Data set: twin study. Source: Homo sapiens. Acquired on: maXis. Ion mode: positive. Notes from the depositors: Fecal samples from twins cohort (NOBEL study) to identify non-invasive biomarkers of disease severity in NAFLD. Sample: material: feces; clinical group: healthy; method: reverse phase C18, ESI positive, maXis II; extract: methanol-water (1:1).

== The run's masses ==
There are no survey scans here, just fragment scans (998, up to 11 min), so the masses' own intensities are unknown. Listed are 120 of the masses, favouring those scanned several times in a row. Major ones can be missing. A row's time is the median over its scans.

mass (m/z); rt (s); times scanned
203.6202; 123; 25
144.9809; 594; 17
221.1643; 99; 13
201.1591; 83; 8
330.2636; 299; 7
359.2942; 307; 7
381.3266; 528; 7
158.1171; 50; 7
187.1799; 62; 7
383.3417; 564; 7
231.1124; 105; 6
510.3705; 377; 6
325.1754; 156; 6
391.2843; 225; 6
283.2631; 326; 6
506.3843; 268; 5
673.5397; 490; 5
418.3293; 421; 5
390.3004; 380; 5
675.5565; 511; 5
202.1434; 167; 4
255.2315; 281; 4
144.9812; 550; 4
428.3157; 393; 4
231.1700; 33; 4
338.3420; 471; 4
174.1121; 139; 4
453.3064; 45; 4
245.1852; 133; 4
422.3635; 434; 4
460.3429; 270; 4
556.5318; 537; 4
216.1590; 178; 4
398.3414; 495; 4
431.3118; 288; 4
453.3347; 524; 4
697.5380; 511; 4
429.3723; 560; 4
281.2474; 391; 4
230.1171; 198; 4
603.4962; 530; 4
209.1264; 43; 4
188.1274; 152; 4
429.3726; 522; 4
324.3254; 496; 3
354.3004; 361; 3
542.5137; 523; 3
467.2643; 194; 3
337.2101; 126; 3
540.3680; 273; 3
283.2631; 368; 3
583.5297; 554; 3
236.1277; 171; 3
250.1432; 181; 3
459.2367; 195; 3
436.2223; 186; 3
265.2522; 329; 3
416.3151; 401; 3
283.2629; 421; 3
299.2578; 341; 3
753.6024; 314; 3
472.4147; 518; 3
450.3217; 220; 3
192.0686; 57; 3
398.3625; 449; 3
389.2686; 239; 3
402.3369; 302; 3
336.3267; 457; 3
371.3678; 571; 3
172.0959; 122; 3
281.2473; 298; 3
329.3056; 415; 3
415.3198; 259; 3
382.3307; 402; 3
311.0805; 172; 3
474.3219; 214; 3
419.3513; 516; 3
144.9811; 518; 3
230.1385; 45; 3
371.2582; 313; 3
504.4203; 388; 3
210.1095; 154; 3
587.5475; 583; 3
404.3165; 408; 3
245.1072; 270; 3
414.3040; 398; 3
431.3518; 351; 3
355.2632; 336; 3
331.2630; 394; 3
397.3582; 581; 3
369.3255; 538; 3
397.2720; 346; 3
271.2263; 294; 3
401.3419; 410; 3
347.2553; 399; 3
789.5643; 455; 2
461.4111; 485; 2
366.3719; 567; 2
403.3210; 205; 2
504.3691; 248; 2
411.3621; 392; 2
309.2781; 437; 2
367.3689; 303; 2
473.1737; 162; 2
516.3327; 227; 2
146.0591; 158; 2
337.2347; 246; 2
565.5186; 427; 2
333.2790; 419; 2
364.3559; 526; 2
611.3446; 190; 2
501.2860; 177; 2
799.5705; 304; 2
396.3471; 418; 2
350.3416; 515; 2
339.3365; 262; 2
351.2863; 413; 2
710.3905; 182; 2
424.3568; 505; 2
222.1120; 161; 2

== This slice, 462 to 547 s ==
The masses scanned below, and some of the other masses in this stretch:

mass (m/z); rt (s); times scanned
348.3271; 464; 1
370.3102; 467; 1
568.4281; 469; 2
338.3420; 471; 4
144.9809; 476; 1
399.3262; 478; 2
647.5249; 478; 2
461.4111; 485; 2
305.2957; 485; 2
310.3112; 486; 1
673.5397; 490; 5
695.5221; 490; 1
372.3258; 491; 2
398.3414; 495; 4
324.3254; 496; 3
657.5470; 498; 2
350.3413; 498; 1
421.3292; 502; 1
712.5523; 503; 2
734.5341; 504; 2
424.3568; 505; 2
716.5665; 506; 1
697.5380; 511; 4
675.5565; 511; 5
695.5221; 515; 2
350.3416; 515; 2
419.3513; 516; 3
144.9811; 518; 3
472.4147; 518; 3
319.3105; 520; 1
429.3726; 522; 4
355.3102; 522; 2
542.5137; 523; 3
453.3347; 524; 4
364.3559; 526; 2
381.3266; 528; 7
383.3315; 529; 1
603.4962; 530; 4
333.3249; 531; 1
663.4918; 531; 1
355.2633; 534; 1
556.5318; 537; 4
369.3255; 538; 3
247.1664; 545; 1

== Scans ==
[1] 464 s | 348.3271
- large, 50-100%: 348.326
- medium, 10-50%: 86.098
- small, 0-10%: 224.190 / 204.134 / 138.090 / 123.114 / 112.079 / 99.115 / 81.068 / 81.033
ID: The ion is C23H42NO+. A better scan would help confirm this.

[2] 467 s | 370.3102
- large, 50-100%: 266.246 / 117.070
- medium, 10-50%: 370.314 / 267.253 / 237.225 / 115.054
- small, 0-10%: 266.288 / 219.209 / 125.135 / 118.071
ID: Tentative composition C25H40NO+.
Peak assignments:
  115.054 C9H7+
  117.070 C9H9+
  219.209 C16H27+
  266.246 C17H32NO+

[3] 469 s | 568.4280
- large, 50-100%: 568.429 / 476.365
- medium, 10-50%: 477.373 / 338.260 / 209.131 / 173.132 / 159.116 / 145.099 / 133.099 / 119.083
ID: By mass alone: 173.132 C13H17+, 159.116 C12H15+. Formula: undetermined. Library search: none.

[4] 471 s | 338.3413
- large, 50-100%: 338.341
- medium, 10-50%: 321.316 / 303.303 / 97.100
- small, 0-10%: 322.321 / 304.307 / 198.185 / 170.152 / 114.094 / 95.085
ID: The ion is C22H44NO+.

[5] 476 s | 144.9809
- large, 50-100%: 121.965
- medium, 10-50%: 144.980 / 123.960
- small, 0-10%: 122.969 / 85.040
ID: Likely inorganic or metal-containing ion.

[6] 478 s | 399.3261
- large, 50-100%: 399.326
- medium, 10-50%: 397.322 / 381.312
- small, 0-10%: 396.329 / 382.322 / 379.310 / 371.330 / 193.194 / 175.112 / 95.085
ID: The ion is C27H43O2+. Class: Steroids and steroid derivatives.
Peak assignments:
  95.085 C7H11+
  193.194 C14H25+
  371.330 C26H43O+ loss of CO
  381.312 C27H41O+ loss of H2O
  382.322 C27H42O+•

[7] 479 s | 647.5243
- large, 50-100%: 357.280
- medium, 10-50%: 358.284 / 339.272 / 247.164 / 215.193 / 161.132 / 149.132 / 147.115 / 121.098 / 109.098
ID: By mass alone: 161.132 C12H17+, 149.132 C11H17+. Formula: undetermined. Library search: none.

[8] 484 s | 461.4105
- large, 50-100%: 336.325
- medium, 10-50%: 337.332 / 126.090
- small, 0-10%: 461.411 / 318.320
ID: Ranked ion formulas (unconfirmed): C29H53N2O2+, score 0.90. The first would be C29H52N2O2 as [M+H]+. Assuming C29H53N2O2+: assigned product ions: 336.325 C22H42NO+, 126.090 C7H12NO+. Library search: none.

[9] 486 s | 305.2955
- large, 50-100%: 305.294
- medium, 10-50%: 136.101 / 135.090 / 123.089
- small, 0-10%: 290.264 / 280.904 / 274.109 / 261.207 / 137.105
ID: Tentative composition C20H37N2+. A better scan would help confirm this.

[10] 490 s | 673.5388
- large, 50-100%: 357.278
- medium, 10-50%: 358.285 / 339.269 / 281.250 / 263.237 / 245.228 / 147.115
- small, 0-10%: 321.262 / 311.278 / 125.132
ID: Tentatively CCCCCCCCC=CCCCCCCCC(=O)OC1CCC2(C)C(C1)CC(O)C1C2CC(O)C2(C)C(C(C)CCC(=O)O)CCC12 or a related isomer (C42H72O6, [M+H]+). A better scan would help confirm this.
Peak assignments:
  125.132 C9H17+
  147.115 C11H15+
  321.262 C17H37O5+
  357.278 C24H37O2+
  358.285 C24H38O2+•

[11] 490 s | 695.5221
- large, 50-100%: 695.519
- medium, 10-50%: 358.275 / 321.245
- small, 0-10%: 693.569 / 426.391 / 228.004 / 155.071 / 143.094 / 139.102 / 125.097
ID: Comes out with scan 10, and together they fit one molecule, C42H72O6, as [M+H]+ there and [M+Na]+ here. That would make the ion C42H72NaO6+.

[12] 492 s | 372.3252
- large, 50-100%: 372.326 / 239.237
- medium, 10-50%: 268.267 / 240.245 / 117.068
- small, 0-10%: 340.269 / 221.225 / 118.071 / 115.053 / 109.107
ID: Tentative composition C25H42NO+.

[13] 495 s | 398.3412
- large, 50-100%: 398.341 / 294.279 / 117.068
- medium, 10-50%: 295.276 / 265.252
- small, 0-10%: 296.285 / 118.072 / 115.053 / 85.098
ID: Ranked ion formulas (unconfirmed): C27H44NO+, score 0.80. The first would be C27H43NO as [M+H]+. Assuming C27H44NO+: peaks explained: 294.279 C19H36NO+, 265.252 C18H33O+, 117.068 C9H9+, 115.053 C9H7+. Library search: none.

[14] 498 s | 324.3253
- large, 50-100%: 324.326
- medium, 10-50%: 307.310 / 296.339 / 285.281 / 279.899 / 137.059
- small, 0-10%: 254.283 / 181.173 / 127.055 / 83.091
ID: Tentative composition C21H42NO+. A better scan would help confirm this.

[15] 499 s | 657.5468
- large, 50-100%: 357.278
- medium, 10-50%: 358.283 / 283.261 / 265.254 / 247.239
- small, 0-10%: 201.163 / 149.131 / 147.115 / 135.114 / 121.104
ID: Ion C42H73O5+, likely [M+H]+ of C42H72O5; structure open. Class: Steroids and steroid derivatives.
Peak assignments:
  147.115 C11H15+
  149.131 C11H17+
  201.163 C15H21+
  247.239 C18H31+
  283.261 C18H35O2+
  357.278 C24H37O2+

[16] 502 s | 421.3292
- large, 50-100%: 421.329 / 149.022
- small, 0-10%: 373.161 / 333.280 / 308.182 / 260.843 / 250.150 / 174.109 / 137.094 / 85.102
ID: Tentative composition C24H46NaO4+. Another ion of the same compound would help confirm this.

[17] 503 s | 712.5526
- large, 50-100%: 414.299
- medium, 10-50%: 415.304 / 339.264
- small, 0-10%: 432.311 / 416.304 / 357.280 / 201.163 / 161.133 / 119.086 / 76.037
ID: Ion C44H74NO6+, likely [M+H]+ of C44H73NO6; structure open. Class: Steroids and steroid derivatives.
Structure candidates for C44H73NO6 [M+H]+, most likely first:
  0.48 CCCCCC=CCC=CCCCCCCCC(=O)OC1CCC2(C)C(CCC3C2CC(O)C2(C)C(C(C)CCC(=O)NCC(=O)O)CCC32)C1
  0.52 other
Peak assignments:
  161.133 C12H17+
  201.163 C15H21+
  414.299 C26H40NO3+

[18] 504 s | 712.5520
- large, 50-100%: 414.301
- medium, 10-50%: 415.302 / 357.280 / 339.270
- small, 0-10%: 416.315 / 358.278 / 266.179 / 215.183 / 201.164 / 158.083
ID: The ion is C44H74NO6+. A better scan would help confirm this.

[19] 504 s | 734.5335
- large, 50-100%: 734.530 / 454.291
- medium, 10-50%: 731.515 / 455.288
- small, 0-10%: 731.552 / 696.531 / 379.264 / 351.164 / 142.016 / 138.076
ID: Appears at about the same time as scan 17, and the two masses fit one molecule, C44H73NO6, as [M+H]+ there and [M+Na]+ here. Tentatively CCCCCC=CCC=CCCCCCCCC(=O)OC1CCC2(C)C(CCC3C2CC(O)C2(C)C(C(C)CCC(=O)NCC(=O)O)CCC32)C1 or a related isomer (C44H73NO6, [M+Na]+). Class: Steroids and steroid derivatives. Another ion of the same compound would help confirm this.
Peak assignments:
  138.076 C4H12NO4+
  696.531 C44H72O6+•
  734.530 C44H73NNaO6+ (precursor)

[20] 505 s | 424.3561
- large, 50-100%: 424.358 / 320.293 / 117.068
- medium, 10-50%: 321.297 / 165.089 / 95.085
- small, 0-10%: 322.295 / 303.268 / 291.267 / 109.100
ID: By mass alone: 109.100 C8H13+, 95.085 C7H11+. Formula: undetermined. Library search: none.

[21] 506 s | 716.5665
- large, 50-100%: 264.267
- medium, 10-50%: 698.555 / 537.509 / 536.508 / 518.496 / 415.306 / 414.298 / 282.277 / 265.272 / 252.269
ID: The ion is C40H78NO9+. A better scan would help confirm this.

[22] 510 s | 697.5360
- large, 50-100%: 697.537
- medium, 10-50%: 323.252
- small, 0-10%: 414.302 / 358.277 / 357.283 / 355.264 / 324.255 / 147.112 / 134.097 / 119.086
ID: Tentative composition C42H74NaO6+. Another ion of the same compound would help confirm this.

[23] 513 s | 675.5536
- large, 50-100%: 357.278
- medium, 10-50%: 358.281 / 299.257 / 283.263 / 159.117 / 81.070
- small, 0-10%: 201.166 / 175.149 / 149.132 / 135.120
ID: Tentative composition C42H75O6+.
Peak assignments:
  81.070 C6H9+
  149.132 C11H17+
  159.117 C12H15+
  283.263 C18H35O2+
  299.257 C18H35O3+
  357.278 C24H37O2+

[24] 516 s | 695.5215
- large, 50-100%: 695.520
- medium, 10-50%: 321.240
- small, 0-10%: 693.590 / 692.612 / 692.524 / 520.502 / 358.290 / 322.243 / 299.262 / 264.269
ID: Tentative composition C42H72NaO6+. Another ion of the same compound would help confirm this.

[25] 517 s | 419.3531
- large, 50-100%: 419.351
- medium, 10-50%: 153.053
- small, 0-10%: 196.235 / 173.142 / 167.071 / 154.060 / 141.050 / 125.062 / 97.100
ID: Tentative composition C27H47O3+. A better scan would help confirm this.
Peak assignments:
  153.053 C8H9O3+
  419.351 C27H47O3+ (precursor)

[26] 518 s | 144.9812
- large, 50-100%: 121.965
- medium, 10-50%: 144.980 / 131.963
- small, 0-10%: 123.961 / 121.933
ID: Likely inorganic or metal-containing ion.

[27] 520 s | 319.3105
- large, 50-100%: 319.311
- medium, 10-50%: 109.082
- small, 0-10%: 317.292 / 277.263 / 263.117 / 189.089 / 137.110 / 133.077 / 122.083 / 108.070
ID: Tentative composition C21H39N2+. A better scan would help confirm this.

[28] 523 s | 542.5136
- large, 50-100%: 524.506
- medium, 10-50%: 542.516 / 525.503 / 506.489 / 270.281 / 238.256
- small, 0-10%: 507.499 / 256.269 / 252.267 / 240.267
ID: The ion is C33H68NO4+. A better scan would help confirm this.

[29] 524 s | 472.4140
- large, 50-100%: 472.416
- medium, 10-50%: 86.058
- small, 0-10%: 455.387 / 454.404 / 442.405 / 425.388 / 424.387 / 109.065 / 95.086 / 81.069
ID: Ion C31H54NO2+, likely [M+H]+ of C31H53NO2; structure open.
Structure candidates for C31H53NO2 [M+H]+, most likely first:
  0.23 CC(C)CCCC(C)C1CCC2C3CC=C4CC(OC(=O)CCCN)CCC4(C)C3CCC12C
  0.09 CC(CCCC(C)C1CCC2C3CC=C4CC(O)CCC4(C)C3CCC12C)CN1CCOCC1
  0.68 other
Peak assignments:
  81.069 C6H9+
  95.086 C7H11+
  109.065 C7H9O+
  454.404 C31H52NO+ loss of H2O
  455.387 C31H51O2+ loss of NH3
  472.416 C31H54NO2+ (precursor)

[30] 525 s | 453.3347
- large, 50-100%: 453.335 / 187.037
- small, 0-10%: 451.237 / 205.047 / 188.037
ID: Tentative composition C30H45O3+. A better scan would help confirm this. Some main peaks are unassigned, so the spectrum may be mixed.

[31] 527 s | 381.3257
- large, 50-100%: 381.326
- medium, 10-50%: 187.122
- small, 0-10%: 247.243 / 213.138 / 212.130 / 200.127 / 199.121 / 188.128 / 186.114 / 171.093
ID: Tentative composition C26H41N2+. A better scan would help confirm this.
Peak assignments:
  186.114 C12H14N2+•
  187.122 C12H15N2+
  199.121 C13H15N2+
  213.138 C14H17N2+
  381.326 C26H41N2+ (precursor)

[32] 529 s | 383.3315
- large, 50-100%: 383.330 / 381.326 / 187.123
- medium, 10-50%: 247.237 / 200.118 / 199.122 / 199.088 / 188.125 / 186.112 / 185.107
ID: Tentative composition C27H43O+. A better scan would help confirm this. Some main peaks are unassigned, so the spectrum may be mixed.

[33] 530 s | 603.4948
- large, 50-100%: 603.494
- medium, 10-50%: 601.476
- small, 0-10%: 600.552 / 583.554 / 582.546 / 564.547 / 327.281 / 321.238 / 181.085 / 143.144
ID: Tentative composition C38H67O5+. A better scan would help confirm this.

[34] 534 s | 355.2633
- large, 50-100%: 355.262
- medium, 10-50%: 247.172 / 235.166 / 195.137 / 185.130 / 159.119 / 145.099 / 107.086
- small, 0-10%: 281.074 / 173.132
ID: Tentative composition C24H35O2+.

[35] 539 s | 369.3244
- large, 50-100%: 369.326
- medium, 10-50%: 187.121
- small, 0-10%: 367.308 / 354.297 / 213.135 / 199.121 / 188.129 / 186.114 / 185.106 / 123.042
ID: Tentative composition C25H41N2+. A better scan would help confirm this.
Peak assignments:
  185.106 C12H13N2+
  186.114 C12H14N2+•
  187.121 C12H15N2+
  188.129 C12H16N2+•
  199.121 C13H15N2+
  369.326 C25H41N2+ (precursor)

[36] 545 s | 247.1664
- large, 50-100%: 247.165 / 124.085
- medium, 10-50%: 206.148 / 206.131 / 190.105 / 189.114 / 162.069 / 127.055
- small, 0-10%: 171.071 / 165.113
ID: Tentative composition C12H19N6+. A better scan would help confirm this. Some main peaks are unassigned, so the spectrum may be mixed.

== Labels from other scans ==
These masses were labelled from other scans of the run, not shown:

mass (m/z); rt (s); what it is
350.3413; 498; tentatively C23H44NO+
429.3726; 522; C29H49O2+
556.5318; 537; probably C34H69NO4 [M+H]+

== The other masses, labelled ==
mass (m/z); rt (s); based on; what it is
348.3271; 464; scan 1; probably C23H42NO+
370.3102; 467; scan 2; tentatively C25H40NO+
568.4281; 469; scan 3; unassigned
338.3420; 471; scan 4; probably C22H44NO+
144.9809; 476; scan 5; probably an inorganic or metal-containing ion
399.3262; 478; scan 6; C27H43O2+
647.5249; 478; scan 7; unassigned
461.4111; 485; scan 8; unassigned
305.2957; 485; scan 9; tentatively C20H37N2+
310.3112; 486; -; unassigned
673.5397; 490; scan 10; tentatively CCCCCCCCC=CCCCCCCCC(=O)OC1CCC2(C)C(C1)CC(O)C1C2CC(O)C2(C)C(C(C)CCC(=O)O)CCC12 or an isomer, C42H72O6 [M+H]+
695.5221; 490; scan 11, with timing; probably [M+Na]+ of the molecule that gives 673.5397 (C42H72O6)
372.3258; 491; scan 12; tentatively C25H42NO+
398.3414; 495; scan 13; unassigned
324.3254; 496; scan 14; tentatively C21H42NO+
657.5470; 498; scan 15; probably C42H72O5 [M+H]+
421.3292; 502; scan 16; tentatively C24H46NaO4+
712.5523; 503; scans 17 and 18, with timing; probably [M+H]+ of the molecule that gives 734.5341 (C44H73NO6)
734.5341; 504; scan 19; tentatively CCCCCC=CCC=CCCCCCCCC(=O)OC1CCC2(C)C(CCC3C2CC(O)C2(C)C(C(C)CCC(=O)NCC(=O)O)CCC32)C1 or an isomer, C44H73NO6 [M+Na]+
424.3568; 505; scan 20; unassigned
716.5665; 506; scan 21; probably C40H78NO9+
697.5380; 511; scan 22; tentatively C42H74NaO6+
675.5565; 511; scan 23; tentatively C42H75O6+
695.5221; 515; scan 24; tentatively C42H72NaO6+
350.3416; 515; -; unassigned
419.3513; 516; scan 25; tentatively C27H47O3+
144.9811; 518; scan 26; probably an inorganic or metal-containing ion
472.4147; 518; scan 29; probably C31H53NO2 [M+H]+
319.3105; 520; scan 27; tentatively C21H39N2+
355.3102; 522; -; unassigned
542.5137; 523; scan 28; probably C33H68NO4+
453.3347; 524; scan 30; tentatively C30H45O3+ (the spectrum may be mixed)
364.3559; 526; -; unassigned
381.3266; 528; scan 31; tentatively C26H41N2+
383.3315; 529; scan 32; tentatively C27H43O+ (the spectrum may be mixed)
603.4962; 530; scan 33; tentatively C38H67O5+
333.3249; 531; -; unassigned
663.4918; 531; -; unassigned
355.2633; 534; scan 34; tentatively C24H35O2+
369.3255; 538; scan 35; tentatively C25H41N2+
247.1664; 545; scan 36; tentatively C12H19N6+ (the spectrum may be mixed)

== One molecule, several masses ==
- At 490 s, 2 masses probably come from one molecule, tentatively CCCCCCCCC=CCCCCCCCC(=O)OC1CCC2(C)C(C1)CC(O)C1C2CC(O)C2(C)C(C(C)CCC(=O)O)CCC12 or an isomer (C42H72O6): 673.5397 [M+H]+ and 695.5221 [M+Na]+.
- At 504 s, 2 masses probably come from one molecule, tentatively CCCCCC=CCC=CCCCCCCCC(=O)OC1CCC2(C)C(CCC3C2CC(O)C2(C)C(C(C)CCC(=O)NCC(=O)O)CCC32)C1 or an isomer (C44H73NO6): 734.5341 [M+Na]+ and 712.5523 [M+H]+.